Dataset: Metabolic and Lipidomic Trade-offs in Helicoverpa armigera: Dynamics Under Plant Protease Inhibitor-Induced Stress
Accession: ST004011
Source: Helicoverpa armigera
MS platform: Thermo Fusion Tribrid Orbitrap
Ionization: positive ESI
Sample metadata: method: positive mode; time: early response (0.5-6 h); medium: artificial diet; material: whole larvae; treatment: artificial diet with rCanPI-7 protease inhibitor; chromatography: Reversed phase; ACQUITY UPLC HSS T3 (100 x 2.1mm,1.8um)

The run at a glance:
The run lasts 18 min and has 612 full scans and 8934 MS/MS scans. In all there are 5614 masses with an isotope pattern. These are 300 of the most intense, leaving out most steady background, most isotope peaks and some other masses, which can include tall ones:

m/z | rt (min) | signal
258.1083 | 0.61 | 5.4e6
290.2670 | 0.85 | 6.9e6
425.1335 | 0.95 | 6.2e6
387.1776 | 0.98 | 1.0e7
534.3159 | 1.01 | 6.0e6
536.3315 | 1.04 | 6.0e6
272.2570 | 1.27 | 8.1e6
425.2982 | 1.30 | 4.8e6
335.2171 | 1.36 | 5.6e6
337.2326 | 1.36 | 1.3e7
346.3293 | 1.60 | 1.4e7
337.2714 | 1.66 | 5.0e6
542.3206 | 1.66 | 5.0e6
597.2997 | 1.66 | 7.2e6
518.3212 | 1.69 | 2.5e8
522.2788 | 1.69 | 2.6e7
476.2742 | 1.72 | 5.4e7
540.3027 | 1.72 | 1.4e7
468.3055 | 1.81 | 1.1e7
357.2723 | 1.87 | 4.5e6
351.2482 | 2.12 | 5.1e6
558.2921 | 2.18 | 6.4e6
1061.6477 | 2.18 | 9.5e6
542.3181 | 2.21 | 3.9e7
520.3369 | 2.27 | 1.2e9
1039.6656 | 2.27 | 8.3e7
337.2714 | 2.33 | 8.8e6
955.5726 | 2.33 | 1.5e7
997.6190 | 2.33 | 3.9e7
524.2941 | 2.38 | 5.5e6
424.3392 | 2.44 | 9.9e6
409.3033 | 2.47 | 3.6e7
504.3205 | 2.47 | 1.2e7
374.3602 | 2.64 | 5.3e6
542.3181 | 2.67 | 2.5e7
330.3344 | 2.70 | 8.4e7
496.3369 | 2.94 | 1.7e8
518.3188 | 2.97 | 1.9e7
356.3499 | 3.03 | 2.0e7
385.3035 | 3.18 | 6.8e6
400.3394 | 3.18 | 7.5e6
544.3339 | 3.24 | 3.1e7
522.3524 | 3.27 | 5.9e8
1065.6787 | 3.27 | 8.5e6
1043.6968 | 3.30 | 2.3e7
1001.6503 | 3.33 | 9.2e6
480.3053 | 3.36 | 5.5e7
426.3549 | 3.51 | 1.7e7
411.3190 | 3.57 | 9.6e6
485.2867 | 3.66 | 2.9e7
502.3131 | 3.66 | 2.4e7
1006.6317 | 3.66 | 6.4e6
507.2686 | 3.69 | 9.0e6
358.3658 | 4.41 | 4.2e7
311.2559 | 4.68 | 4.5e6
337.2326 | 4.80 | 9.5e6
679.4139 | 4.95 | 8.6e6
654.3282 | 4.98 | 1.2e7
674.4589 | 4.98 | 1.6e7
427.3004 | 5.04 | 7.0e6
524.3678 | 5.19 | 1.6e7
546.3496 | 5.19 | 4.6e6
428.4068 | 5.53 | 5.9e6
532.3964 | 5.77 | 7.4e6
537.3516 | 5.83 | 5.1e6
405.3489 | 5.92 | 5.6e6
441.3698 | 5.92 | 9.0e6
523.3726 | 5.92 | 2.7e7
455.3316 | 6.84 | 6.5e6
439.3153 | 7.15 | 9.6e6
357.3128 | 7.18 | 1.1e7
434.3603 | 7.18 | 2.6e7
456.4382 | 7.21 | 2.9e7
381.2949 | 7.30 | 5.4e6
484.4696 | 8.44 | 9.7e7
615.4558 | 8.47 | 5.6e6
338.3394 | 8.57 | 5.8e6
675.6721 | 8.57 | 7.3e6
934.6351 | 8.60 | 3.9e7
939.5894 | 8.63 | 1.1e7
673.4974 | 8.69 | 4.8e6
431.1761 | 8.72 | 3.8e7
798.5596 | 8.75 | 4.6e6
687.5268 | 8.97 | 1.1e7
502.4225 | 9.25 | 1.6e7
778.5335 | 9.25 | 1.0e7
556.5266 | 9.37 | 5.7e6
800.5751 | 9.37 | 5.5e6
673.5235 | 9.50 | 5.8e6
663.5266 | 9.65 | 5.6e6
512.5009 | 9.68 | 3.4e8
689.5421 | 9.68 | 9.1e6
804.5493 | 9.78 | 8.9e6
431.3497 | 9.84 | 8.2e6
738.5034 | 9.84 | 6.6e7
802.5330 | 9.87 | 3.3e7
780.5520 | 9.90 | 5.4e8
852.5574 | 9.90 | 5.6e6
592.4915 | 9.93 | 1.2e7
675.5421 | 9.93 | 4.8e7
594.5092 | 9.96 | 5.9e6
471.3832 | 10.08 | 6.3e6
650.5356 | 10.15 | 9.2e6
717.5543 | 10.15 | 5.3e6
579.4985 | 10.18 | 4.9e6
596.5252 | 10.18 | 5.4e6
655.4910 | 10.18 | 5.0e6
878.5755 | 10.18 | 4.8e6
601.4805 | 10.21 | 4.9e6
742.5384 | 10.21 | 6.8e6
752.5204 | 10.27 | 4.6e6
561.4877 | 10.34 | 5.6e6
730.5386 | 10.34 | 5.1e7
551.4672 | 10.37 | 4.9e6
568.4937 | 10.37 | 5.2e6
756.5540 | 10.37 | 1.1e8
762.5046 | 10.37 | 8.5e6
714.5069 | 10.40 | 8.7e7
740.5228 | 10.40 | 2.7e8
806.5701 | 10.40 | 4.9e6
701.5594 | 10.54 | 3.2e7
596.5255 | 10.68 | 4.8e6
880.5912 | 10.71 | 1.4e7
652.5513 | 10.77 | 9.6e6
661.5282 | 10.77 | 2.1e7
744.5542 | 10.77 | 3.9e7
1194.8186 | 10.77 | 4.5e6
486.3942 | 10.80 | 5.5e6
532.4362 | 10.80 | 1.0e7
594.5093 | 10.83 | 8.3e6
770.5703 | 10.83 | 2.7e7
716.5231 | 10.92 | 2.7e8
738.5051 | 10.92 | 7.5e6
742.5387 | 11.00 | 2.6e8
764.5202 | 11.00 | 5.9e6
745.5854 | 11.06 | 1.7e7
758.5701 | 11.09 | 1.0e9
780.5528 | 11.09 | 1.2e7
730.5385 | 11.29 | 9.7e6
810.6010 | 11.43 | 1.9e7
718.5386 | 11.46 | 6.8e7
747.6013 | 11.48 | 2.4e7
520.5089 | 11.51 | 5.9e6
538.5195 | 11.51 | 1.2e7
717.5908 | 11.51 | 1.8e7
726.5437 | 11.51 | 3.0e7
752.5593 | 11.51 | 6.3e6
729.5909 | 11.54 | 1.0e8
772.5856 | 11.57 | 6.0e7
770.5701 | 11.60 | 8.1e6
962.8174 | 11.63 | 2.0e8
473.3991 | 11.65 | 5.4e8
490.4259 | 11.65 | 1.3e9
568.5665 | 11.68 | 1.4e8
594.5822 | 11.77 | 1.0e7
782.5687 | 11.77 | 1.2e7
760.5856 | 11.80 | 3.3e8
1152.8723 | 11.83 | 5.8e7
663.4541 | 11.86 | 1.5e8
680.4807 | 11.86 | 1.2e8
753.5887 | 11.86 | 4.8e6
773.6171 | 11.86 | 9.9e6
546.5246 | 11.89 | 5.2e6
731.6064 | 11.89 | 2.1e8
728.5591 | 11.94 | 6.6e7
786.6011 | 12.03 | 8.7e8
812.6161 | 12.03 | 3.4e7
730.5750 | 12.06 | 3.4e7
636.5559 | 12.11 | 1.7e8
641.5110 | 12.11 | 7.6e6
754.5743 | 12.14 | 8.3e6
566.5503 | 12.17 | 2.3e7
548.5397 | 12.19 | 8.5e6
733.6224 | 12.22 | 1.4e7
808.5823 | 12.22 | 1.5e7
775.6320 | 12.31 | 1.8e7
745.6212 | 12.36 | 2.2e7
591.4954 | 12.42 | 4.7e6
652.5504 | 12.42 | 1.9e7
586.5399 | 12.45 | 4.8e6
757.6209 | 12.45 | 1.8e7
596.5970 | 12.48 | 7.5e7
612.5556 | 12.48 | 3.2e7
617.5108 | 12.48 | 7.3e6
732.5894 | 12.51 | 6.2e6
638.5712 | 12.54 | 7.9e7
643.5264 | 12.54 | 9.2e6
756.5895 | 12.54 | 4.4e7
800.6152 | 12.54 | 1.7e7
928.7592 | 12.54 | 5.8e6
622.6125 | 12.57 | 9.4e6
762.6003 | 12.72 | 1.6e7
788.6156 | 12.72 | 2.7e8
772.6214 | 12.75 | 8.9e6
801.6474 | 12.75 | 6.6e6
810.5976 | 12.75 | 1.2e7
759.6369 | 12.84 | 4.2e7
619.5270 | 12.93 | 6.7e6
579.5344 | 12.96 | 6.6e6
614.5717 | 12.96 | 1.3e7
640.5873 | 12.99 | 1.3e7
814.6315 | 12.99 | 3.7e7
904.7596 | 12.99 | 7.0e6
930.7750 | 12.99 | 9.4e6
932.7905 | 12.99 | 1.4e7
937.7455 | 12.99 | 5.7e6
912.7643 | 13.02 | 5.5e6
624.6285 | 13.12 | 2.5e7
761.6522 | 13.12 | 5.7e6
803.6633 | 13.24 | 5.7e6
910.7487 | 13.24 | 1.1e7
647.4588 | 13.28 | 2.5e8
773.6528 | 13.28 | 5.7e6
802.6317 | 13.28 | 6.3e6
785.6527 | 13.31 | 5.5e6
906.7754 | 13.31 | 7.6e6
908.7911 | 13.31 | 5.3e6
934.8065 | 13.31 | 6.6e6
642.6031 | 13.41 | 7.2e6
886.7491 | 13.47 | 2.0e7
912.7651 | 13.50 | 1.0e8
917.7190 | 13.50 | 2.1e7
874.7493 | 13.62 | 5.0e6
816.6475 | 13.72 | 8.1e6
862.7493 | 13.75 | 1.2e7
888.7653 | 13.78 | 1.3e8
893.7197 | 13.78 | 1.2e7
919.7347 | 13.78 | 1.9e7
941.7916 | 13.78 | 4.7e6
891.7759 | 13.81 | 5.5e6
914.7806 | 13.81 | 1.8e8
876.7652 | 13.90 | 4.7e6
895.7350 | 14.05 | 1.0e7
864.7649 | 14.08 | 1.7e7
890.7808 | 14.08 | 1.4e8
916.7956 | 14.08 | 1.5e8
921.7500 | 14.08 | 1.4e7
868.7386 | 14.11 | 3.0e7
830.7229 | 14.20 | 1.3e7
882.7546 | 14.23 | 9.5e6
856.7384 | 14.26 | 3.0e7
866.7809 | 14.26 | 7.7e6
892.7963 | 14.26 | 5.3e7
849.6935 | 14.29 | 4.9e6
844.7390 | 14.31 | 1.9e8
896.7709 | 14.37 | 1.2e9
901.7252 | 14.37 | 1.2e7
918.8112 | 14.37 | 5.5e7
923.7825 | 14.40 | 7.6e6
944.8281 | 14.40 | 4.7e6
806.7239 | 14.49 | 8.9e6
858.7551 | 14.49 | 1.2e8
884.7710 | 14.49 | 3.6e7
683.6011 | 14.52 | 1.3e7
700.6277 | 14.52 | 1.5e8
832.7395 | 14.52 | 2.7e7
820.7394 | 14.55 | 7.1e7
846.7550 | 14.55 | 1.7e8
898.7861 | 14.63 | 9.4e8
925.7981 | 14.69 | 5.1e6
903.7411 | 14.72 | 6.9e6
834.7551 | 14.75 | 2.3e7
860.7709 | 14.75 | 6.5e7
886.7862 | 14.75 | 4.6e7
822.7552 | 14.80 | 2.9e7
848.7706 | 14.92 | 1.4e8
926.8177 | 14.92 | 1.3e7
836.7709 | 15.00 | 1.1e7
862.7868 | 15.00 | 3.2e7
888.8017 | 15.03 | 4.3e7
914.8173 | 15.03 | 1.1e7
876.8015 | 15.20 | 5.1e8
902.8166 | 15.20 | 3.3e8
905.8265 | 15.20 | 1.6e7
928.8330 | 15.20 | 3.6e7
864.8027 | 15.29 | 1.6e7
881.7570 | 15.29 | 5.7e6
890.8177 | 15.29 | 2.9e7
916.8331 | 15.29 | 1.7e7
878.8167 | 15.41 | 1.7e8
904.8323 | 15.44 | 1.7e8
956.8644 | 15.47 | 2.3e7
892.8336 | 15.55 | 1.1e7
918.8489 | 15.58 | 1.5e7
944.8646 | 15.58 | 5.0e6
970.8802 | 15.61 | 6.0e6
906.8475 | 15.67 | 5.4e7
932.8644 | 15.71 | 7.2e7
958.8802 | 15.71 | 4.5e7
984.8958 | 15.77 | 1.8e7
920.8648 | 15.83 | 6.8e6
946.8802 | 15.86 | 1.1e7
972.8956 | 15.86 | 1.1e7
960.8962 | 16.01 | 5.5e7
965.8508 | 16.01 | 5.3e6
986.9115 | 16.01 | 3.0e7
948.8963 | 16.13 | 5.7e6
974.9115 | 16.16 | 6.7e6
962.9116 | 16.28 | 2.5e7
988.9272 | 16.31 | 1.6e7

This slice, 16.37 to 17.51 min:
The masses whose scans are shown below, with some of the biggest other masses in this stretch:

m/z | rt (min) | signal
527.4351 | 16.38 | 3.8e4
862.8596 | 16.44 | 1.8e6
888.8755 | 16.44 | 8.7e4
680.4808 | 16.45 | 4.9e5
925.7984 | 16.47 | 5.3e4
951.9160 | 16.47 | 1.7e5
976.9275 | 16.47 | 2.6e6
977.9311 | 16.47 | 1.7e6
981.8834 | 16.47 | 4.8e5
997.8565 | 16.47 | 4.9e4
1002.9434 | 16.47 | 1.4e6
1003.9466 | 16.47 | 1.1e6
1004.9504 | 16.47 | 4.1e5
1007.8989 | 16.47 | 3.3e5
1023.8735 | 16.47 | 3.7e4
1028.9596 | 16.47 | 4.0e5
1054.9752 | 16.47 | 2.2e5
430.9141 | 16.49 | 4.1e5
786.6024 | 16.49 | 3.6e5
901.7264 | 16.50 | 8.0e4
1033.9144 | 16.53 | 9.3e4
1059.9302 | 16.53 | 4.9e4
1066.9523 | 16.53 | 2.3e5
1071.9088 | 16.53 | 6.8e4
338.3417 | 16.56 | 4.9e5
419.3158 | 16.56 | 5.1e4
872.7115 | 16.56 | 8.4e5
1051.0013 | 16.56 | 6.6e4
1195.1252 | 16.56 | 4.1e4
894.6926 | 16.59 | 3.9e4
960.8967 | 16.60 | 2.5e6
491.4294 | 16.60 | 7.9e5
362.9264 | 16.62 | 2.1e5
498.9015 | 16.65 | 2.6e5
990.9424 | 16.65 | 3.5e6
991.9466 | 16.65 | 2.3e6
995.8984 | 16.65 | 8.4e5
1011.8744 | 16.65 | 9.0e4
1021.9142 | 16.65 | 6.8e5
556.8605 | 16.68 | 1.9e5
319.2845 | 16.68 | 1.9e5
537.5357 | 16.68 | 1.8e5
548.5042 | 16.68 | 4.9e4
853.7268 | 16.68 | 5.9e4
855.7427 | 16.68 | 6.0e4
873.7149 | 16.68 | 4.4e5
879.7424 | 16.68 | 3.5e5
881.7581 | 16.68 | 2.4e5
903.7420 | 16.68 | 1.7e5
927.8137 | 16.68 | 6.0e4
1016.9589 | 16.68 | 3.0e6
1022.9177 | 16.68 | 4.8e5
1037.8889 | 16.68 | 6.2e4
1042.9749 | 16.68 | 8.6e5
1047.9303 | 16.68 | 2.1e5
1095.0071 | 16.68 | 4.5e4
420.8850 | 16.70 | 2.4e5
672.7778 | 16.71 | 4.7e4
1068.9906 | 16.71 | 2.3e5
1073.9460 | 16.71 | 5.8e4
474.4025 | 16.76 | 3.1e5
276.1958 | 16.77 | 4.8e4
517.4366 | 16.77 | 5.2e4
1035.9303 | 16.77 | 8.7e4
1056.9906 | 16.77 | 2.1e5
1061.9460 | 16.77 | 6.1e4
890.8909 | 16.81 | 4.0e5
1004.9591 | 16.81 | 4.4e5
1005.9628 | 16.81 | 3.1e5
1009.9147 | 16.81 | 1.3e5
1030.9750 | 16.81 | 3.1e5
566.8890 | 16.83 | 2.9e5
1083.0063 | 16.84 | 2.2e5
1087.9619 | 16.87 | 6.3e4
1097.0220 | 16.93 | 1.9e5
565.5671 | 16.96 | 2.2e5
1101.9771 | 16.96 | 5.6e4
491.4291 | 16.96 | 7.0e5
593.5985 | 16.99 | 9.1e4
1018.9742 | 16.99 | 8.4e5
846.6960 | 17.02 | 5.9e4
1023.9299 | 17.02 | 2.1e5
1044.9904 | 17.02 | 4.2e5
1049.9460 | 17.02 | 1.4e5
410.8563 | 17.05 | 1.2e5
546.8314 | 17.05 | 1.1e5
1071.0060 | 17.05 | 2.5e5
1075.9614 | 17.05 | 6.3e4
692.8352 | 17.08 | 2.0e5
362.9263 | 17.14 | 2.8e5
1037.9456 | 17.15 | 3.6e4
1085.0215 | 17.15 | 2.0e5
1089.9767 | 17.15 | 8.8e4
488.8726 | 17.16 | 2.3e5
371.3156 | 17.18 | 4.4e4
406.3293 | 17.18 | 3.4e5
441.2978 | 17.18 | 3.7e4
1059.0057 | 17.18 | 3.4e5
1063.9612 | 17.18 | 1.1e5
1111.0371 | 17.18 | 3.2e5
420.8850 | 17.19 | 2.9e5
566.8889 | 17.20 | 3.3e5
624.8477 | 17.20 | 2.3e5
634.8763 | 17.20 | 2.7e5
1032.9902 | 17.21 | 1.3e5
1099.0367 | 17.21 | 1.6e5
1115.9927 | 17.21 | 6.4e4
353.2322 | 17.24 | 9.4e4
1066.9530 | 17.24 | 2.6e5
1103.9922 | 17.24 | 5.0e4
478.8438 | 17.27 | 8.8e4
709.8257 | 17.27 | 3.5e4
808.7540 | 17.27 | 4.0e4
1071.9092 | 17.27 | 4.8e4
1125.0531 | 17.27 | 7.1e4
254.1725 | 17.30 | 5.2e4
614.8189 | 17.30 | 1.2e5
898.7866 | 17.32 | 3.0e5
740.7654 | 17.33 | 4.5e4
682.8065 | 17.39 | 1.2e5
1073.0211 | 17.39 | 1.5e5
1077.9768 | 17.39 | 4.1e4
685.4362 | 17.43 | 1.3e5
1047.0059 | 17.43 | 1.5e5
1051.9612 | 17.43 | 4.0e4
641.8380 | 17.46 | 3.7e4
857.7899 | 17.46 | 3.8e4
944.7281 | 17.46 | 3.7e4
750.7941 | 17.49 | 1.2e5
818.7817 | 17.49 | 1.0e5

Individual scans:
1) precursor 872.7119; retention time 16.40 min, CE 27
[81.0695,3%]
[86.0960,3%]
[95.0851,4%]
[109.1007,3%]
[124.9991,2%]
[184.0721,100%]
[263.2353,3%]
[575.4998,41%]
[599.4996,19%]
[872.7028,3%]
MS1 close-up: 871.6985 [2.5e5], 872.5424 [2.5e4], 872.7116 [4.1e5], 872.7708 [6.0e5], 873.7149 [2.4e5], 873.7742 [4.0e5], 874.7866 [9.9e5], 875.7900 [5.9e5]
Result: Ion C50H99NO8P+, likely [M+H]+ of C50H98NO8P; structure open. Likely class: Glycerophospholipids.
Assigned peaks: 872.7028 precursor | 575.4998 C37H67O4+ | 184.0721 C5H15NO4P+

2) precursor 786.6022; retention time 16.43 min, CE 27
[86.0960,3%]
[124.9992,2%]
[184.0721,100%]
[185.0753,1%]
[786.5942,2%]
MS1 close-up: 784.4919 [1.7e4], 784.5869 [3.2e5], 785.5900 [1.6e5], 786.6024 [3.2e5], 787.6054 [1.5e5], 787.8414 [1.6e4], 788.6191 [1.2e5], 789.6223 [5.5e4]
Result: Composition C44H85NO8P+; not identified further.
Assigned peaks: 786.5942 precursor | 184.0721 C5H15NO4P+

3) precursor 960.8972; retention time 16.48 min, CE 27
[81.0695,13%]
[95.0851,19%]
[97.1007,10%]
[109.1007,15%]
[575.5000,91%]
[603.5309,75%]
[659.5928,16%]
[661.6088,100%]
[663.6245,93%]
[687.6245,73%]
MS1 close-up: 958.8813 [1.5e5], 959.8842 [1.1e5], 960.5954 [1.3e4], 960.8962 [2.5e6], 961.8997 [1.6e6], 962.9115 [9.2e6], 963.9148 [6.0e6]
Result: [M+NH4]+ of TG 58:2, C61H114O6 (rule-based lipid annotation). Sum composition; the individual chains are not resolved.
Assigned peaks: 687.6245 C45H83O4+ | 663.6245 C43H83O4+ | 661.6088 C43H81O4+ | 659.5928 C43H79O4+ | 603.5309 C39H71O4+ | 575.5000 C37H67O4+ | 109.1007 C8H13+ | 97.1007 C7H13+ | 95.0851 C7H11+ | 81.0695 C6H9+

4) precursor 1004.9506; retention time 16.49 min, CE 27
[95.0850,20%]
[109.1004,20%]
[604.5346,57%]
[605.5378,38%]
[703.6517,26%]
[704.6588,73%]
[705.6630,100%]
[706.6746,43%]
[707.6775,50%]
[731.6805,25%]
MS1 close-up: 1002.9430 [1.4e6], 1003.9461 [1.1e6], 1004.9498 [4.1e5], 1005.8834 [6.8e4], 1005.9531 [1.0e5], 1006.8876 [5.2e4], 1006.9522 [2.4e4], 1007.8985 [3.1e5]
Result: Composition C64H124NO6+; not identified further. The selected precursor is its M+2 isotope peak.

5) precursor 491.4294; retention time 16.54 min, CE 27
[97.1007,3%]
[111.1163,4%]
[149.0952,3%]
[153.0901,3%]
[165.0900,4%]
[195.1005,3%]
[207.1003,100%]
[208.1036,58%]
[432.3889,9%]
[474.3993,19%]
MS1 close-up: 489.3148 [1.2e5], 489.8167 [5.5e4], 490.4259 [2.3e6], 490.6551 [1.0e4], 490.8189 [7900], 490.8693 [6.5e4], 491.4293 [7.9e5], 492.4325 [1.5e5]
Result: Tentatively alpha-TOCHOPHERYL ACETATE, CC(=O)Oc1c(C)c(C)c2c(c1C)CCC(C)(CCCC(C)CCCC(C)CCCC(C)C)O2 or a related isomer (C31H52O3, [M+NH4]+). The selected precursor is its M+1 isotope peak.

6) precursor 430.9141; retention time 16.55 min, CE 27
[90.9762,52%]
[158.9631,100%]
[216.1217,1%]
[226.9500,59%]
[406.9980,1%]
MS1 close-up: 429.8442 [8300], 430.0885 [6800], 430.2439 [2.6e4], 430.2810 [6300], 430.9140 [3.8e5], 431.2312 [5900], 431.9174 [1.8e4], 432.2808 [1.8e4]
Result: Reads as salt cluster ion.

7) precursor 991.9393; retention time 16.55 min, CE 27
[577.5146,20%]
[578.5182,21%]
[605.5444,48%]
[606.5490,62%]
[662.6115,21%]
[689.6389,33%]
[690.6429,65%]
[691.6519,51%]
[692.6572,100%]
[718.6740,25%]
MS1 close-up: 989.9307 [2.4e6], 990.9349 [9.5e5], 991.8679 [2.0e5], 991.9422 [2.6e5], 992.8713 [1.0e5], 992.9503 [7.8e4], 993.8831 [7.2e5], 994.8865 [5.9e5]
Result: Ion formula probably C62H123N2O6+. Another ion of the same compound would help confirm this.
Assigned peaks: 691.6519 C45H87O4+

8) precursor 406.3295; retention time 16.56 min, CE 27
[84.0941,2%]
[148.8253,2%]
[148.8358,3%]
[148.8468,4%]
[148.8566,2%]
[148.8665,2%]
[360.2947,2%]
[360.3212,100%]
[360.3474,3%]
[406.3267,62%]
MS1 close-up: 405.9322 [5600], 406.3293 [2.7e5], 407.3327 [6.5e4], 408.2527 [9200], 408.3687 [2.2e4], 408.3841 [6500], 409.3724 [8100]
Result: Ion formula probably C23H45NNaO3+. A better scan would help confirm this.
Ranked candidates for C23H45NO3 [M+Na]+: Serinolamide A, CCCCCCCCCCCCCC=CCCC(=O)N(C)C(CO)COC 14% | not listed 86%
Assigned peaks: 406.3267 precursor | 360.3212 C22H43NNaO+

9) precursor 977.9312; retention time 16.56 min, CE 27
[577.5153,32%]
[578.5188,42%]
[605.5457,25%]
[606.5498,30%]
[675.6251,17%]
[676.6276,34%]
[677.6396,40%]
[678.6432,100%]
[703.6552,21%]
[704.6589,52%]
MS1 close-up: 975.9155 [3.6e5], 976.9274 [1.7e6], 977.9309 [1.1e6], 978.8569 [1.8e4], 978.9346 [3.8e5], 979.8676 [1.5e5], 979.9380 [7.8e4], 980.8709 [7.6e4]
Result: Ion formula probably C62H122NO6+.

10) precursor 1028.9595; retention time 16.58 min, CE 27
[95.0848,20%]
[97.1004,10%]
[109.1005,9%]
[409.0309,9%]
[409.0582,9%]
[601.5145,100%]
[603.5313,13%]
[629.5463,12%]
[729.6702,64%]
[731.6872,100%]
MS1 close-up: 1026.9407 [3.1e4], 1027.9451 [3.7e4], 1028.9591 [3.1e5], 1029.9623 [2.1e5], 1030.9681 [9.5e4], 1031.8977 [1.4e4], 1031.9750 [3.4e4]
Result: Ion formula probably C66H126NO6+.
Assigned peaks: 731.6872 C48H91O4+ | 729.6702 C48H89O4+ | 629.5463 C41H73O4+ | 603.5313 C39H71O4+ | 601.5145 C39H69O4+ | 109.1005 C8H13+ | 97.1004 C7H13+ | 95.0848 C7H11+

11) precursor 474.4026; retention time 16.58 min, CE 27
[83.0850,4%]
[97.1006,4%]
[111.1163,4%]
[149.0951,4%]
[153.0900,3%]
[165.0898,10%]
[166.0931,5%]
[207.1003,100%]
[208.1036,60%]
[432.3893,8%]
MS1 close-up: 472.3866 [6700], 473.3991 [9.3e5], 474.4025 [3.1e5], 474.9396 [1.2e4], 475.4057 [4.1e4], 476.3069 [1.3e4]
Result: Tentatively alpha-TOCHOPHERYL ACETATE, CC(=O)Oc1c(C)c(C)c2c(c1C)CCC(C)(CCCC(C)CCCC(C)CCCC(C)C)O2 or a related isomer (C31H52O3, [M+H]+). Likely class: Prenol lipids. The selected precursor is its M+1 isotope peak.

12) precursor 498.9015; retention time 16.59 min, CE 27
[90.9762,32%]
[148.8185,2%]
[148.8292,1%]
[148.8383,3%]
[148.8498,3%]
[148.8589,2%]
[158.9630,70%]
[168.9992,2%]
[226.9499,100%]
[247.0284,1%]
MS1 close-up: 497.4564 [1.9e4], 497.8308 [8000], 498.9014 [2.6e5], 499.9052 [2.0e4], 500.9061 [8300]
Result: Reads as salt cluster ion.

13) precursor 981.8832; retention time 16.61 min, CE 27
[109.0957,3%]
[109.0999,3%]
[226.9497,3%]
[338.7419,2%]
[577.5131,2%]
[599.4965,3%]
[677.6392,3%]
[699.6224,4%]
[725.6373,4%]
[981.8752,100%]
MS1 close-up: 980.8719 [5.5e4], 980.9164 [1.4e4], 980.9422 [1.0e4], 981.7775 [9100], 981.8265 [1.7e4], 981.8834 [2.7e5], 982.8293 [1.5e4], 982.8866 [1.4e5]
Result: Ion formula probably C62H118NaO6+.
Assigned peaks: 981.8752 precursor | 725.6373 C46H86NaO4+ | 599.4965 C37H68NaO4+ | 109.0999 C8H13+

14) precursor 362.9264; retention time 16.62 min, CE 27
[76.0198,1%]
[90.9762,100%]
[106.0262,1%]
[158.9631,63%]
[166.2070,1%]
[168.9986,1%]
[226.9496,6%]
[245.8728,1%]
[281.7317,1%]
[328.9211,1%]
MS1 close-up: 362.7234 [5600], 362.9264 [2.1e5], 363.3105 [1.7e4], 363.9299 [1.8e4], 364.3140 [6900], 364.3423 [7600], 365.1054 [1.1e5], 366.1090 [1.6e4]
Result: Reads as salt cluster ion.

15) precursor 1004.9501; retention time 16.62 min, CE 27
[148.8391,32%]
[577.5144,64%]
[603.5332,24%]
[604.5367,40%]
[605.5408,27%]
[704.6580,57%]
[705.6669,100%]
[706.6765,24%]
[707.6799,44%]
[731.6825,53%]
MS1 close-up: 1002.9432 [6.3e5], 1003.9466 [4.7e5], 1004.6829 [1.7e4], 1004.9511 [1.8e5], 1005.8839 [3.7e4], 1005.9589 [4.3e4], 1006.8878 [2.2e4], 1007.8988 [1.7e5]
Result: Composition C64H124NO6+; not identified further. The selected precursor is its M+2 isotope peak.

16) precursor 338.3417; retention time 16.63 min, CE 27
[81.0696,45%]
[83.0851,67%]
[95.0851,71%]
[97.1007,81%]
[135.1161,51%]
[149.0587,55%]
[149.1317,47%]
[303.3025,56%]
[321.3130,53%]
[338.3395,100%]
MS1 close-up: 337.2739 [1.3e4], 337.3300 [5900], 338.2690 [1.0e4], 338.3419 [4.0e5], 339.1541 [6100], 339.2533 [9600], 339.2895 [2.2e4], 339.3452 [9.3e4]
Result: Ion C22H44NO+, likely [M+H]+ of C22H43NO; structure open.
Assigned peaks: 338.3395 precursor | 321.3130 C22H41O+ | 303.3025 C22H39+ | 149.1317 C11H17+ | 135.1161 C10H15+ | 97.1007 C7H13+ | 95.0851 C7H11+ | 83.0851 C6H11+ | 81.0696 C6H9+

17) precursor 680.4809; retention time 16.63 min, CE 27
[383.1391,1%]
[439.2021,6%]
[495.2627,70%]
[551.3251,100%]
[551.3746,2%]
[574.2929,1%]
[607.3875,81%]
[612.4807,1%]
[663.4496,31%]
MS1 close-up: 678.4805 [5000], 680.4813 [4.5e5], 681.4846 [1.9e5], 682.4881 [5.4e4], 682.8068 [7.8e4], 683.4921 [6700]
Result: Likely Tris(2,4-di-tert-butylphenyl)phosphate, CC(C)(C)c1ccc(OP(=O)(Oc2ccc(C(C)(C)C)cc2C(C)(C)C)Oc2ccc(C(C)(C)C)cc2C(C)(C)C)c(C(C)(C)C)c1 or a close isomer (C42H63O4P, [M+NH4]+).
Ranked candidates for C42H63O4P [M+NH4]+: Tris(2,4-di-tert-butylphenyl)phosphate, CC(C)(C)c1ccc(OP(=O)(Oc2ccc(C(C)(C)C)cc2C(C)(C)C)Oc2ccc(C(C)(C)C)cc2C(C)(C)C)c(C(C)(C)C)c1 41% | tris(3,5-ditert-butylphenyl) phosphate, CC(C)(C)c1cc(OP(=O)(Oc2cc(C(C)(C)C)cc(C(C)(C)C)c2)Oc2cc(C(C)(C)C)cc(C(C)(C)C)c2)cc(C(C)(C)C)c1 4% | not listed 55%
Assigned peaks: 663.4496 C42H64O4P+ | 607.3875 C38H56O4P+ | 551.3251 C34H48O4P+ | 495.2627 C30H40O4P+ | 439.2021 C26H32O4P+

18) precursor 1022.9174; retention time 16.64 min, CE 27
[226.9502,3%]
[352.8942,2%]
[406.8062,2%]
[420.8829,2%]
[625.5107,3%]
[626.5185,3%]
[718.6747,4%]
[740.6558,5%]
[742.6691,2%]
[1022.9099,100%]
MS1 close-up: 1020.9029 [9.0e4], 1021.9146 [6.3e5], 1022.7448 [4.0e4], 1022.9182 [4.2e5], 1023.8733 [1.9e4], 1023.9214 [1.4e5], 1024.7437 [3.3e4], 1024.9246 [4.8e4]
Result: Ion formula probably C67H121O6+. The selected precursor is its M+1 isotope peak.

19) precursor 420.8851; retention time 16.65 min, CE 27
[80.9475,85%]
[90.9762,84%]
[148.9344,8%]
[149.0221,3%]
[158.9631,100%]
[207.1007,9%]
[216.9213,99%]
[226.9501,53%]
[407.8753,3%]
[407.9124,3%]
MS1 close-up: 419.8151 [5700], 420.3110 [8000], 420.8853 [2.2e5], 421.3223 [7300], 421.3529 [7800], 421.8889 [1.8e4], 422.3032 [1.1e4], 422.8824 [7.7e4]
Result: Reads as inorganic or metal-containing ion.

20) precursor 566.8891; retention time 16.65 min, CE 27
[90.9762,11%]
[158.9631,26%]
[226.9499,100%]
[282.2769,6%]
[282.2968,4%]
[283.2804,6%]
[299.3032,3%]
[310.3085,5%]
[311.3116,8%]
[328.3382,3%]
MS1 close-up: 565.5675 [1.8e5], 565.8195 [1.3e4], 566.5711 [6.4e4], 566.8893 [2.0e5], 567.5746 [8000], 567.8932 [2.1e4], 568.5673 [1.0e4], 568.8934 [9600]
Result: Reads as salt cluster ion.

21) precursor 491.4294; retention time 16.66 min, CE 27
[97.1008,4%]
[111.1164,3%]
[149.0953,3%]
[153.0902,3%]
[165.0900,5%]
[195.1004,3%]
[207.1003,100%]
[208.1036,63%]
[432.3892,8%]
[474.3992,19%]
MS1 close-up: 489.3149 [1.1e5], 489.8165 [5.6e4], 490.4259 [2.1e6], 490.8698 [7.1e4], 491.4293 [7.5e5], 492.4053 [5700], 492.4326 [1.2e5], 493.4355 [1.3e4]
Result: Tentatively alpha-TOCHOPHERYL ACETATE, CC(=O)Oc1c(C)c(C)c2c(c1C)CCC(C)(CCCC(C)CCCC(C)CCCC(C)C)O2 or a related isomer (C31H52O3, [M+NH4]+). The selected precursor is its M+1 isotope peak.

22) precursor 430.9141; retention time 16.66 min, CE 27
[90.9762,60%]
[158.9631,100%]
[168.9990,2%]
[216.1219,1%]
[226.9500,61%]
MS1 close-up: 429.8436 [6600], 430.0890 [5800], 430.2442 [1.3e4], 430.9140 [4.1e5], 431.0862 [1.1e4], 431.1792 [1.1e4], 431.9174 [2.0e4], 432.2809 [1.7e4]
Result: Reads as salt cluster ion.

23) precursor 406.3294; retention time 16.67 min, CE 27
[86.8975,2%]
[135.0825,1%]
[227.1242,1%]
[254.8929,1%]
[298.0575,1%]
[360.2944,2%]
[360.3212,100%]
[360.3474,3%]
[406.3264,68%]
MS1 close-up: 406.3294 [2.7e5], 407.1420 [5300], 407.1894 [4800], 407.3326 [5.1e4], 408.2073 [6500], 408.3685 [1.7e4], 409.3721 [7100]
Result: Ion formula probably C23H45NNaO3+. A better scan would help confirm this.
Ranked candidates for C23H45NO3 [M+Na]+: Serinolamide A, CCCCCCCCCCCCCC=CCCC(=O)N(C)C(CO)COC 12% | not listed 88%
Assigned peaks: 406.3264 precursor | 360.3212 C22H43NNaO+

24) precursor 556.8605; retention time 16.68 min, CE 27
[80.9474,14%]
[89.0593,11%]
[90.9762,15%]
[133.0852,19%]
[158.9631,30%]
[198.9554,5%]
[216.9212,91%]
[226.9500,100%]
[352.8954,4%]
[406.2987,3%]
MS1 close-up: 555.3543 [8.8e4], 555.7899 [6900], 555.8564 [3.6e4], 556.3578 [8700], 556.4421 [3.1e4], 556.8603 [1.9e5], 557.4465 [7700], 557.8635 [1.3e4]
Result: Reads as inorganic or metal-containing ion.

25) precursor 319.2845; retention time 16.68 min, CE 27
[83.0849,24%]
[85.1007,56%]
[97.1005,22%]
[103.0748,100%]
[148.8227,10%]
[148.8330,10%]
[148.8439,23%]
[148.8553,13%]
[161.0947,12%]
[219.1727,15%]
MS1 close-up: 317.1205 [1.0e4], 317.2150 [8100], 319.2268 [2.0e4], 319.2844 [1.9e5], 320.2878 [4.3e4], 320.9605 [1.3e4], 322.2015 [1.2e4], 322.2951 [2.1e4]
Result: Tentatively Triethylene Glycol Monododecyl Ether, CCCCCCCCCCCCOCCOCCOCCO or a related isomer (C18H38O4, [M+H]+). This spectrum alone may not be enough to confirm it.
Ranked candidates for C18H38O4 [M+H]+: Triethylene Glycol Monododecyl Ether, CCCCCCCCCCCCOCCOCCOCCO 36% | not listed 64%
Assigned peaks: 103.0748 C5H11O2+ | 97.1005 C7H13+ | 85.1007 C6H13+ | 83.0849 C6H11+

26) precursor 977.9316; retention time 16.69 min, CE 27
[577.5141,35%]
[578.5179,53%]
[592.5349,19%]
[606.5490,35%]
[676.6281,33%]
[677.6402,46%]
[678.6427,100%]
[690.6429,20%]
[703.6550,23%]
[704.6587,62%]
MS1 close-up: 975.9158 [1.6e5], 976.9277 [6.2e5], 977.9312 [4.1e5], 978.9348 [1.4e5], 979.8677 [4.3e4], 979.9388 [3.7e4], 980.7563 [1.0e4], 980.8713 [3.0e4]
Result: Composition C62H122NO6+; not identified further. The selected precursor is its M+1 isotope peak.

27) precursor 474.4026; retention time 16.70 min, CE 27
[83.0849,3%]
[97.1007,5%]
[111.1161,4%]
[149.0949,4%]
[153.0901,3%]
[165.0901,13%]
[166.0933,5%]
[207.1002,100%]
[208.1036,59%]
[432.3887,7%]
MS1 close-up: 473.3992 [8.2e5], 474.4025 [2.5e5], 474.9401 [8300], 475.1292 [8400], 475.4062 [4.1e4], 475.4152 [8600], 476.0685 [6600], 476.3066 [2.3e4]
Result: Tentatively alpha-TOCHOPHERYL ACETATE, CC(=O)Oc1c(C)c(C)c2c(c1C)CCC(C)(CCCC(C)CCCC(C)CCCC(C)C)O2 or a related isomer (C31H52O3, [M+H]+). The selected precursor is its M+1 isotope peak.

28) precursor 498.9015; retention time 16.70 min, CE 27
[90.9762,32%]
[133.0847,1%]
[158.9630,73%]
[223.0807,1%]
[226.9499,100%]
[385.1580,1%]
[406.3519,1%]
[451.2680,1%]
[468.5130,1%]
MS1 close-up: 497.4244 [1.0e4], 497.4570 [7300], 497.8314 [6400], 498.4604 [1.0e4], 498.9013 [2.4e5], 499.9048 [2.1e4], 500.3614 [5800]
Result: Reads as salt cluster ion.

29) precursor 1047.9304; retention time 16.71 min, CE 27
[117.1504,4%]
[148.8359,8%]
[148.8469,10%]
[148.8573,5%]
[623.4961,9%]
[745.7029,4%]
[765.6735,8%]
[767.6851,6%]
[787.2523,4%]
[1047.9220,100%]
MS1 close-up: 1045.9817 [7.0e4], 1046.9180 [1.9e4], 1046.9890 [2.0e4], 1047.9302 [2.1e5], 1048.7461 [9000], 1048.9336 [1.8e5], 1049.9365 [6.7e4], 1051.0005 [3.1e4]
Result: Composition C67H124NaO6+; not identified further. Another ion of the same compound would help confirm this.

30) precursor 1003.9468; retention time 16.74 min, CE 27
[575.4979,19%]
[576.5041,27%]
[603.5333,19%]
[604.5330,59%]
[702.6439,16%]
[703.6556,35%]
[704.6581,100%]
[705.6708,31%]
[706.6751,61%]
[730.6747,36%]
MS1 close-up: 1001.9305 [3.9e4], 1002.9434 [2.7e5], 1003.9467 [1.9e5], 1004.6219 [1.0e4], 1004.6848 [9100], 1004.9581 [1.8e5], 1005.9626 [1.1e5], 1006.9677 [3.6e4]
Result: Ion formula probably C64H124NO6+.

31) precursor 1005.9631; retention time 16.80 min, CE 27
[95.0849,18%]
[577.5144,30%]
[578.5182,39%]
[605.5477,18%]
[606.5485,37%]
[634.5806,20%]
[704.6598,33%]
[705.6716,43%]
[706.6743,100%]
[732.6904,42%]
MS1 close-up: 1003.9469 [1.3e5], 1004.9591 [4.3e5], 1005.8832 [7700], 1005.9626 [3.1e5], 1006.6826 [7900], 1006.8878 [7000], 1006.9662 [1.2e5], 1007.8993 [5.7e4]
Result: Ion formula probably C64H126NO6+.

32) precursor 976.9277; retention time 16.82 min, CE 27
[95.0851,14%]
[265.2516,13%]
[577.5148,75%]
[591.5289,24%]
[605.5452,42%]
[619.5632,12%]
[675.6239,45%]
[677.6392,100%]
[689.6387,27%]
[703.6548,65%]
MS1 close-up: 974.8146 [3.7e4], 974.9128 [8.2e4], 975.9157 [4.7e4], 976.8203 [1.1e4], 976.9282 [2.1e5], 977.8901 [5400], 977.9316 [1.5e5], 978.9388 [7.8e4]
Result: This mass peaks at the same time as that of scan 13, and together they fit one molecule, C62H118O6, as [M+Na]+ there and [M+NH4]+ here. [M+NH4]+ of TG 59:1, C62H118O6 (rule-based lipid annotation). Only the total of carbons and double bonds is known.
Assigned peaks: 703.6548 C46H87O4+ | 689.6387 C45H85O4+ | 677.6392 C44H85O4+ | 675.6239 C44H83O4+ | 619.5632 C40H75O4+ | 605.5452 C39H73O4+ | 591.5289 C38H71O4+ | 577.5148 C37H69O4+ | 265.2516 C18H33O+ | 95.0851 C7H11+

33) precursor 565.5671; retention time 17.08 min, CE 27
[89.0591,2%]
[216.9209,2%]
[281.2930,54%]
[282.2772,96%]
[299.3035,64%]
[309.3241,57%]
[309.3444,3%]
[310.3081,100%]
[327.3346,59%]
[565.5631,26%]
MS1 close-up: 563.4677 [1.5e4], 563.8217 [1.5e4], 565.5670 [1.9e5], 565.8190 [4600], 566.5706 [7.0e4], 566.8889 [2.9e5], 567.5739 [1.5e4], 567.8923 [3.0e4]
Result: Tentatively N-[2-(hexadecanoylamino)ethyl]octadecanamide, CCCCCCCCCCCCCCCCCC(=O)NCCNC(=O)CCCCCCCCCCCCCCC or a related isomer (C36H72N2O2, [M+H]+). Likely class: Fatty Acyls.
Assigned peaks: 565.5631 precursor | 327.3346 C20H43N2O+ | 310.3081 C20H40NO+ | 309.3241 C20H41N2+ | 299.3035 C18H39N2O+ | 282.2772 C18H36NO+ | 281.2930 C18H37N2+

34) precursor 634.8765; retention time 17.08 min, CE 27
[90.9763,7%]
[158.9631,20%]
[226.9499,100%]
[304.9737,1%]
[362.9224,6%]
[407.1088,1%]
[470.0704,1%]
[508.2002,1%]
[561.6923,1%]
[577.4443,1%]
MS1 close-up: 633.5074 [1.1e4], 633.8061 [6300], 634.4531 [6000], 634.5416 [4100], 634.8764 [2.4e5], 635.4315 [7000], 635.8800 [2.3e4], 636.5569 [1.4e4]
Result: Reads as salt cluster ion.

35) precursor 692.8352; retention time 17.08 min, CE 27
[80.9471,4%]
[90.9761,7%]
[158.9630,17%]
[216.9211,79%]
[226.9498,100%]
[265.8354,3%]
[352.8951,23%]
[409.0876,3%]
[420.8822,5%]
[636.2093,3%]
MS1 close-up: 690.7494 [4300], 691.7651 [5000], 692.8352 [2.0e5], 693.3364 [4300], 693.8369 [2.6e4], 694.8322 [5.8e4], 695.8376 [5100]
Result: Reads as inorganic or metal-containing ion.

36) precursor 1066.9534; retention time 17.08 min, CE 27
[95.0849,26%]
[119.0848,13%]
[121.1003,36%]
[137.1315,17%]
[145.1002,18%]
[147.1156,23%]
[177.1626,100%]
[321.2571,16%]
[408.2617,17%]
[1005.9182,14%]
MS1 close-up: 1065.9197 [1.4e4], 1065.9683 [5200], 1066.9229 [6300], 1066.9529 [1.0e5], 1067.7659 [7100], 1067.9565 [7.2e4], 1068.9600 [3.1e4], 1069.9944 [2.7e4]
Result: Low-mass fragments fit 145.1002 C11H13+, 137.1315 C10H17+, 121.1003 C9H13+, 119.0848 C9H11+, 95.0849 C7H11+. No formula scored well. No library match.

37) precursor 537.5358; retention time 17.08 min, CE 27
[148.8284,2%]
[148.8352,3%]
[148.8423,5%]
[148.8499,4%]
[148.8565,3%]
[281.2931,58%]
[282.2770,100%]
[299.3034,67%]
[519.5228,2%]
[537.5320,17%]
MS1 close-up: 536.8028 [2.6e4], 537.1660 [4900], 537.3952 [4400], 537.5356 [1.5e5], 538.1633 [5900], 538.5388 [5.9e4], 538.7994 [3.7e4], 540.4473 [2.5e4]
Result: Likely N-[2-(hexadecanoylamino)ethyl]hexadecanamide, CCCCCCCCCCCCCCCC(=O)NCCNC(=O)CCCCCCCCCCCCCCC or a close isomer (C34H68N2O2, [M+H]+).
Assigned peaks: 537.5320 precursor | 299.3034 C18H39N2O+ | 282.2770 C18H36NO+ | 281.2931 C18H37N2+

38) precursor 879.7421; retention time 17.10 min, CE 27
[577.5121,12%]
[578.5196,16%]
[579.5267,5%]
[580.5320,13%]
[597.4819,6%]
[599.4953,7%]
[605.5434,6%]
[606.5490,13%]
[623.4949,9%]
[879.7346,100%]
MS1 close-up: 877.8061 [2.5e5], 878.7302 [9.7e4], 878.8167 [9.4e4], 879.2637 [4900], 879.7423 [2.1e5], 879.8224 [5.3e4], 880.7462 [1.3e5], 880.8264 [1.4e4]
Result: Ion C55H100NaO6+, likely [M+Na]+ of C55H100O6; structure open. A better scan would help confirm this.
Assigned peaks: 879.7346 precursor | 623.4949 C39H68NaO4+

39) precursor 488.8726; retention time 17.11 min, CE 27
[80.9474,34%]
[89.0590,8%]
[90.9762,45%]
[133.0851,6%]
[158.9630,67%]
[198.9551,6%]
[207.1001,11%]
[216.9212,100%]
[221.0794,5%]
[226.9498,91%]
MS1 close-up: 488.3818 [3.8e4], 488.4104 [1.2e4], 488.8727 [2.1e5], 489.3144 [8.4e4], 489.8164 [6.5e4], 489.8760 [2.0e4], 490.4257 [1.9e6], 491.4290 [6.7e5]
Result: Reads as inorganic or metal-containing ion.

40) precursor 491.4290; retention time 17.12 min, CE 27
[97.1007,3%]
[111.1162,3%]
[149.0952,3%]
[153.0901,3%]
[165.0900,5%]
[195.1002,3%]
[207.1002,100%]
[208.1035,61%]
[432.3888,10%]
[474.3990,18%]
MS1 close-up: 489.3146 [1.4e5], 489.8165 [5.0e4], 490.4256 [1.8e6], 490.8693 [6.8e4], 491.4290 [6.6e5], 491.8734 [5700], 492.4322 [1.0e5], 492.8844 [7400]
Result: alpha-TOCHOPHERYL ACETATE, CC(=O)Oc1c(C)c(C)c2c(c1C)CCC(C)(CCCC(C)CCCC(C)CCCC(C)C)O2 or a close isomer (C31H52O3, [M+NH4]+). The selected precursor is its M+1 isotope peak.

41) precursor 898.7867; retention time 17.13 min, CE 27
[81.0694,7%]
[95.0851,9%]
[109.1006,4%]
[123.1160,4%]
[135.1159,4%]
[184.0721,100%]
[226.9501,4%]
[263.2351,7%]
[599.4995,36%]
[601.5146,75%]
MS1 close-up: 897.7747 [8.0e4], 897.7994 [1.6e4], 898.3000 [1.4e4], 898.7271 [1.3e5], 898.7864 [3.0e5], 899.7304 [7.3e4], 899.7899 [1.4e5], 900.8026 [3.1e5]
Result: Low-mass fragments fit 95.0851 C7H11+, 81.0694 C6H9+. No formula scored well. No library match.

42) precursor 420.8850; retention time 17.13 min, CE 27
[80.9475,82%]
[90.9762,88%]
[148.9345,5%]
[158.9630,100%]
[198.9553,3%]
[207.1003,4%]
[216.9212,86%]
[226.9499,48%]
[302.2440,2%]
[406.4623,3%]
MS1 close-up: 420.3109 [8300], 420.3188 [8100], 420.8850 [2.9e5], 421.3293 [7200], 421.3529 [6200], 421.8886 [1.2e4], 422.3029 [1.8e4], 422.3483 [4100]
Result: Reads as inorganic or metal-containing ion.

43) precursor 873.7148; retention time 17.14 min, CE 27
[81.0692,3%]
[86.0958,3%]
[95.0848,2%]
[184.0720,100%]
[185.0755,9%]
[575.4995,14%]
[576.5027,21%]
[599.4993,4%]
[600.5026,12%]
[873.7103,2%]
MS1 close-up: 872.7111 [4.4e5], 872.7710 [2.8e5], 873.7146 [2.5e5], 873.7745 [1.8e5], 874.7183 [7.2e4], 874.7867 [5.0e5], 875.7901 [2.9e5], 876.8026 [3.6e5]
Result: [M+H]+ of PC 42:1, C50H98NO8P. The selected precursor is its M+1 isotope peak.

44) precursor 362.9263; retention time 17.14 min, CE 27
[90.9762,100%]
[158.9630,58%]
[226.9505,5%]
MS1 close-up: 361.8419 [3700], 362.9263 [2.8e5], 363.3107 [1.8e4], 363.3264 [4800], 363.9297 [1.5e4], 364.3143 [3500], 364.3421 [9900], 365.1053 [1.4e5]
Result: Reads as salt cluster ion.

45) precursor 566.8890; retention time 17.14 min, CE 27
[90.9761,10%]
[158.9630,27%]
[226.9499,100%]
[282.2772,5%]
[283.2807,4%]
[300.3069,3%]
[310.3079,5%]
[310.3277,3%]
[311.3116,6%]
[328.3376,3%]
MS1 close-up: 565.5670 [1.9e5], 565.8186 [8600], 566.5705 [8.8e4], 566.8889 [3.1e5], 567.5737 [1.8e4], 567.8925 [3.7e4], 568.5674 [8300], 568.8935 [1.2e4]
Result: Reads as salt cluster ion.

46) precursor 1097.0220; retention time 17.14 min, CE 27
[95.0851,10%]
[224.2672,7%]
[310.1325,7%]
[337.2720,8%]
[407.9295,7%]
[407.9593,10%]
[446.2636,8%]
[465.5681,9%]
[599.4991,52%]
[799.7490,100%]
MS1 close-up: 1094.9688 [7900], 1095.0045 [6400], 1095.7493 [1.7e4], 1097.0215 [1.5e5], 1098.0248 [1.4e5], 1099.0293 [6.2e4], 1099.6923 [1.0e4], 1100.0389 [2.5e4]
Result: Ion formula probably C71H134NO6+.
Assigned peaks: 799.7490 C53H99O4+ | 337.2720 C21H37O3+ | 95.0851 C7H11+

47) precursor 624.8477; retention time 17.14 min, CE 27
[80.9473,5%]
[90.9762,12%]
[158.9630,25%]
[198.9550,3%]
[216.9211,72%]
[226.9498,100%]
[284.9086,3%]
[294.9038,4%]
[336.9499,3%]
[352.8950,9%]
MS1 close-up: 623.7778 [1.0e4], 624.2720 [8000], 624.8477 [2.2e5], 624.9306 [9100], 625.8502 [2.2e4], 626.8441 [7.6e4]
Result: Reads as inorganic or metal-containing ion.

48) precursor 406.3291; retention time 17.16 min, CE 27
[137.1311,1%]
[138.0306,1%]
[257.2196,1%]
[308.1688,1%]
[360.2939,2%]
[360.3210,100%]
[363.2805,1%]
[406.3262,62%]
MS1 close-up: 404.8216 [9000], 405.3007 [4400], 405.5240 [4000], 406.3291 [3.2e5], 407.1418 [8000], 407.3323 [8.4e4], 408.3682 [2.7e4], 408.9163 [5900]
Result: Composition C23H45NNaO3+; not identified further. A better scan would help confirm this.
Ranked candidates for C23H45NO3 [M+Na]+: Serinolamide A, CCCCCCCCCCCCCC=CCCC(=O)N(C)C(CO)COC 9% | 11-(dodecanoylamino)undecanoic acid, CCCCCCCCCCCC(=O)NCCCCCCCCCCC(=O)O 3% | not listed 88%
Assigned peaks: 406.3262 precursor | 360.3210 C22H43NNaO+

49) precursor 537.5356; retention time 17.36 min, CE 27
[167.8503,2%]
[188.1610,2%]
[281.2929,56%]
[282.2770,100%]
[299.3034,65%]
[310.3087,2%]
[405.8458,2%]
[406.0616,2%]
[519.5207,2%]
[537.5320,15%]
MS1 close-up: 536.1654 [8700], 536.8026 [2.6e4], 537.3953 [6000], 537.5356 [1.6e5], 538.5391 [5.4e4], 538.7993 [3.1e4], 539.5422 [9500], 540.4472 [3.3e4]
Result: Likely N-[2-(hexadecanoylamino)ethyl]hexadecanamide, CCCCCCCCCCCCCCCC(=O)NCCNC(=O)CCCCCCCCCCCCCCC or a close isomer (C34H68N2O2, [M+H]+).
Assigned peaks: 537.5320 precursor | 299.3034 C18H39N2O+ | 282.2770 C18H36NO+ | 281.2929 C18H37N2+

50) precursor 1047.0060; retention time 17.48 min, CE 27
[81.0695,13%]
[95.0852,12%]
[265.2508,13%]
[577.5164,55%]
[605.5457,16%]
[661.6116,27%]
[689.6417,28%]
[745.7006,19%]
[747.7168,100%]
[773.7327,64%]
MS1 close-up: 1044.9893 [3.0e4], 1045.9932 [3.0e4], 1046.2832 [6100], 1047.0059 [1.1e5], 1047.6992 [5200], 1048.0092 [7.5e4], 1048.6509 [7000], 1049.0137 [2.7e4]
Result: Ion C67H132NO6+, likely [M+NH4]+ of C67H128O6; structure open.
Assigned peaks: 773.7327 C51H97O4+ | 747.7168 C49H95O4+ | 745.7006 C49H93O4+ | 689.6417 C45H85O4+ | 661.6116 C43H81O4+ | 605.5457 C39H73O4+ | 577.5164 C37H69O4+ | 265.2508 C18H33O+ | 95.0852 C7H11+ | 81.0695 C6H9+

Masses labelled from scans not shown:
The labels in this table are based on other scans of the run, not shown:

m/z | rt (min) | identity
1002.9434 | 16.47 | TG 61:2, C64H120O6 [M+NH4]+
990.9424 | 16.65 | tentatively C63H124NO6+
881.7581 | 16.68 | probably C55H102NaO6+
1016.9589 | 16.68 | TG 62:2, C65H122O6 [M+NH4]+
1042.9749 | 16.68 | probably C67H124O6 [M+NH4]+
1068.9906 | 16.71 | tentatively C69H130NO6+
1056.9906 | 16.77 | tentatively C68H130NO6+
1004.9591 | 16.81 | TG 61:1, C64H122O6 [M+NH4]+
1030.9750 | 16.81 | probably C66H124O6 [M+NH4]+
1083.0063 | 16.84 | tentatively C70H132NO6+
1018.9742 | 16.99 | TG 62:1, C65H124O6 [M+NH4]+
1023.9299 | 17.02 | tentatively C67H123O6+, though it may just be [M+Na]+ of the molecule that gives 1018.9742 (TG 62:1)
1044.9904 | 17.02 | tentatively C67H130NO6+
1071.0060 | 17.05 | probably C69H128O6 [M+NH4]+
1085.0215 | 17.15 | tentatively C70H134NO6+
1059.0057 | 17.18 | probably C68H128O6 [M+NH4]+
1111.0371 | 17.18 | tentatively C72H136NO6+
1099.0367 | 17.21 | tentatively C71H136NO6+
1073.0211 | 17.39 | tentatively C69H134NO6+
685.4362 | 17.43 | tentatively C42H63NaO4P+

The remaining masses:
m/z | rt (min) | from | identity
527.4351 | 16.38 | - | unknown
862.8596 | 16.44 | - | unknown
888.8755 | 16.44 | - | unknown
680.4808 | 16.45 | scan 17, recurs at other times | likely Tris(2,4-di-tert-butylphenyl)phosphate or an isomer, C42H63O4P [M+NH4]+, usually a lab contaminant (perhaps background, or a peak's tail)
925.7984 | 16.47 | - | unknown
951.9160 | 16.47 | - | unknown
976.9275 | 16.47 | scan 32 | TG 59:1, C62H118O6 [M+NH4]+
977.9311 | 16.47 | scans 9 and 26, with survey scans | probably an isotope peak of 976.9275
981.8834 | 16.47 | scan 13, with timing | probably [M+Na]+ of the molecule that gives 976.9275 (TG 59:1)
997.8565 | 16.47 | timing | probably [M+K]+ of the molecule that gives 976.9275 (TG 59:1)
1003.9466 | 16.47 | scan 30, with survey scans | probably an isotope peak of 1002.9434
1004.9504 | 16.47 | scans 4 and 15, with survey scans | probably an isotope peak of 1002.9434
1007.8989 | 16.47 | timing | probably [M+Na]+ of the molecule that gives 1002.9434 (TG 61:2)
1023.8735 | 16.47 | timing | probably [M+K]+ of the molecule that gives 1002.9434 (TG 61:2)
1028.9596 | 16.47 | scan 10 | tentatively C66H126NO6+
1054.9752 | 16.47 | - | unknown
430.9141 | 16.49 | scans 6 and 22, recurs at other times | probably a salt cluster ion (perhaps background, or a peak's tail)
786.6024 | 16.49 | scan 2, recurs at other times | C44H85NO8P+ (perhaps background, or a peak's tail)
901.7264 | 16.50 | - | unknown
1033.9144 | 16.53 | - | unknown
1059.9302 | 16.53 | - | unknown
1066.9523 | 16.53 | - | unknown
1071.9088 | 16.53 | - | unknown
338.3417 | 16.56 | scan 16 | probably C22H43NO [M+H]+
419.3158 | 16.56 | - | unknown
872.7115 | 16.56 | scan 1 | probably C50H98NO8P [M+H]+
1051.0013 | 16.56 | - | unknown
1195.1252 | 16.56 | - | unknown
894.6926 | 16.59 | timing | probably [M+Na]+ of the molecule that gives 872.7115 (C50H98NO8P)
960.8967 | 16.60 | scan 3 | TG 58:2, C61H114O6 [M+NH4]+
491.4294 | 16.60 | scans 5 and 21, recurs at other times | perhaps an isotope peak of C31H56NO3+ (perhaps background, or a peak's tail)
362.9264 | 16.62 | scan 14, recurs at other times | probably a salt cluster ion (perhaps background, or a peak's tail)
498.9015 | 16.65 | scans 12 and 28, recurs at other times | probably a salt cluster ion (perhaps background, or a peak's tail)
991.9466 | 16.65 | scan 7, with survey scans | probably an isotope peak of 990.9424, and not the ion that its scan alone suggests
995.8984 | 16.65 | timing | probably [M+Na]+ of the molecule that gives 990.9424 (tentatively C63H120O6)
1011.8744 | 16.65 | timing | probably [M+K]+ of the molecule that gives 990.9424 (tentatively C63H120O6)
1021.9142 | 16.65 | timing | probably [M+Na]+ of the molecule that gives 1016.9589 (TG 62:2)
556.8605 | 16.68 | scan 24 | probably an inorganic or metal-containing ion
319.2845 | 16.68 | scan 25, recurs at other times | tentatively Triethylene Glycol Monododecyl Ether or an isomer, C18H38O4 [M+H]+, usually a lab contaminant (perhaps background, or a peak's tail)
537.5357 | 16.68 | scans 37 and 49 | likely N-[2-(hexadecanoylamino)ethyl]hexadecanamide or an isomer, C34H68N2O2 [M+H]+, usually a lab contaminant
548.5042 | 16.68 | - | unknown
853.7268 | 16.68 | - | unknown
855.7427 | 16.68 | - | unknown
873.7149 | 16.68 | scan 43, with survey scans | probably an isotope peak of 872.7115
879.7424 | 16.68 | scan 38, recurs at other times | probably C55H100O6 [M+Na]+ (perhaps background, or a peak's tail)
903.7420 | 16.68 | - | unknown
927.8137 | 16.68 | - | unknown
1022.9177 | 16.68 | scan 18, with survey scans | probably an isotope peak of 1021.9142
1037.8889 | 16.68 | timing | probably [M+K]+ of the molecule that gives 1016.9589 (TG 62:2)
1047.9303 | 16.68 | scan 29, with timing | probably [M+Na]+ of the molecule that gives 1042.9749 (C67H124O6)
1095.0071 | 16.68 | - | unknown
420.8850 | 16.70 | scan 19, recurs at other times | probably an inorganic or metal-containing ion (perhaps background, or a peak's tail)
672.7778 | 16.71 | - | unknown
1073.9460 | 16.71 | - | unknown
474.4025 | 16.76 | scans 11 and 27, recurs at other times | perhaps an isotope peak of C31H53O3+ (perhaps background, or a peak's tail)
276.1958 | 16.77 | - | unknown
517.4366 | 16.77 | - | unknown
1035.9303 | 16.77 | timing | probably [M+Na]+ of the molecule that gives 1030.9750 (C66H124O6)
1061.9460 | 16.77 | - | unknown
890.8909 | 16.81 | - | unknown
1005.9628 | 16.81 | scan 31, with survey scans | probably an isotope peak of 1004.9591
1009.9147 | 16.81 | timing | probably [M+Na]+ of the molecule that gives 1004.9591 (TG 61:1)
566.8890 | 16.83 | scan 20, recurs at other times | probably a salt cluster ion (perhaps background, or a peak's tail)
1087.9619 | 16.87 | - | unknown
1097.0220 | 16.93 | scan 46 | tentatively C71H134NO6+
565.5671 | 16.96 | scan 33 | tentatively N-[2-(hexadecanoylamino)ethyl]octadecanamide or an isomer, C36H72N2O2 [M+H]+, usually a lab contaminant
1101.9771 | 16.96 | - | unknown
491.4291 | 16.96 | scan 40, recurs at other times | perhaps an isotope peak of C31H56NO3+ (perhaps background, or a peak's tail)
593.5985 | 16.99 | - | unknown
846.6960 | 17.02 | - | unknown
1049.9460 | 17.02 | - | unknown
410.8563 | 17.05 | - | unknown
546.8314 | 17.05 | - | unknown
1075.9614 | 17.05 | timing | probably [M+Na]+ of the molecule that gives 1071.0060 (C69H128O6)
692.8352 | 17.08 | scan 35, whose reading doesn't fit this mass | unknown
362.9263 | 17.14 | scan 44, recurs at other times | probably a salt cluster ion (perhaps background, or a peak's tail)
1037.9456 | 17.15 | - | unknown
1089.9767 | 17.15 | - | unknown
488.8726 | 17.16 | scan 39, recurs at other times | probably an inorganic or metal-containing ion (perhaps background, or a peak's tail)
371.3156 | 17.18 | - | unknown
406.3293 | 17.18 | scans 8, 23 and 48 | tentatively C23H45NNaO3+
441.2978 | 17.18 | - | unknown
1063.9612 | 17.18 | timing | probably [M+Na]+ of the molecule that gives 1059.0057 (C68H128O6)
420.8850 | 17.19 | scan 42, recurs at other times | probably an inorganic or metal-containing ion (perhaps background, or a peak's tail)
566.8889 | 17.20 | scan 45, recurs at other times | probably a salt cluster ion (perhaps background, or a peak's tail)
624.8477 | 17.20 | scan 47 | probably an inorganic or metal-containing ion
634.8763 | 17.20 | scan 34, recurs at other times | probably a salt cluster ion (perhaps background, or a peak's tail)
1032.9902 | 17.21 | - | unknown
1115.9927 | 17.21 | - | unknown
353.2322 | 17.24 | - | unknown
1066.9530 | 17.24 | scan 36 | unknown
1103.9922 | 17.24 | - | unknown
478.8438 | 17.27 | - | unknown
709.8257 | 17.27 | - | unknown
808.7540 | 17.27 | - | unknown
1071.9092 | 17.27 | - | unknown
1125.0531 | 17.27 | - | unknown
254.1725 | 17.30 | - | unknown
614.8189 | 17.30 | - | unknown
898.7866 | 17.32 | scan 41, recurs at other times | unknown (perhaps background, or a peak's tail)
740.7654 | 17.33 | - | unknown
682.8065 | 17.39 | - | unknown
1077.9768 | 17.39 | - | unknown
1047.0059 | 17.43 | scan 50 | probably C67H128O6 [M+NH4]+
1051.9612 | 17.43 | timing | probably [M+Na]+ of the molecule that gives 1047.0059 (C67H128O6)
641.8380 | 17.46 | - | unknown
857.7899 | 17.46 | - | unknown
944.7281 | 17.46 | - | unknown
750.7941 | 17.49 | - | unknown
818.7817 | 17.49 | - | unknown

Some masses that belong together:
- At 16.47 min, 3 masses probably come from one molecule, TG 59:1 (C62H118O6): 976.9275 [M+NH4]+, 981.8834 [M+Na]+ and 997.8565 [M+K]+.
- At 16.47 min, 3 masses probably come from one molecule, TG 61:2 (C64H120O6): 1002.9434 [M+NH4]+, 1007.8989 [M+Na]+ and 1023.8735 [M+K]+.
- At 16.56 min, 2 masses probably come from one molecule, C50H98NO8P: 872.7115 [M+H]+ and 894.6926 [M+Na]+.
- At 16.65 min, 3 masses probably come from one molecule, C63H120O6: 990.9424 [M+NH4]+, 995.8984 [M+Na]+ and 1011.8744 [M+K]+.
- At 16.68 min, 3 masses probably come from one molecule, TG 62:2 (C65H122O6): 1016.9589 [M+NH4]+, 1021.9142 [M+Na]+ and 1037.8889 [M+K]+.
- At 16.68 min, 2 masses probably come from one molecule, C67H124O6: 1042.9749 [M+NH4]+ and 1047.9303 [M+Na]+.
- At 16.81 min, 2 masses probably come from one molecule, TG 61:1 (C64H122O6): 1004.9591 [M+NH4]+ and 1009.9147 [M+Na]+.
- At 16.81 min, 2 masses probably come from one molecule, C66H124O6: 1030.9750 [M+NH4]+ and 1035.9303 [M+Na]+.
- At 17.05 min, 2 masses probably come from one molecule, C69H128O6: 1071.0060 [M+NH4]+ and 1075.9614 [M+Na]+.
- At 17.18 min, 2 masses probably come from one molecule, C68H128O6: 1059.0057 [M+NH4]+ and 1063.9612 [M+Na]+.
- At 17.43 min, 2 masses probably come from one molecule, C67H128O6: 1047.0059 [M+NH4]+ and 1051.9612 [M+Na]+.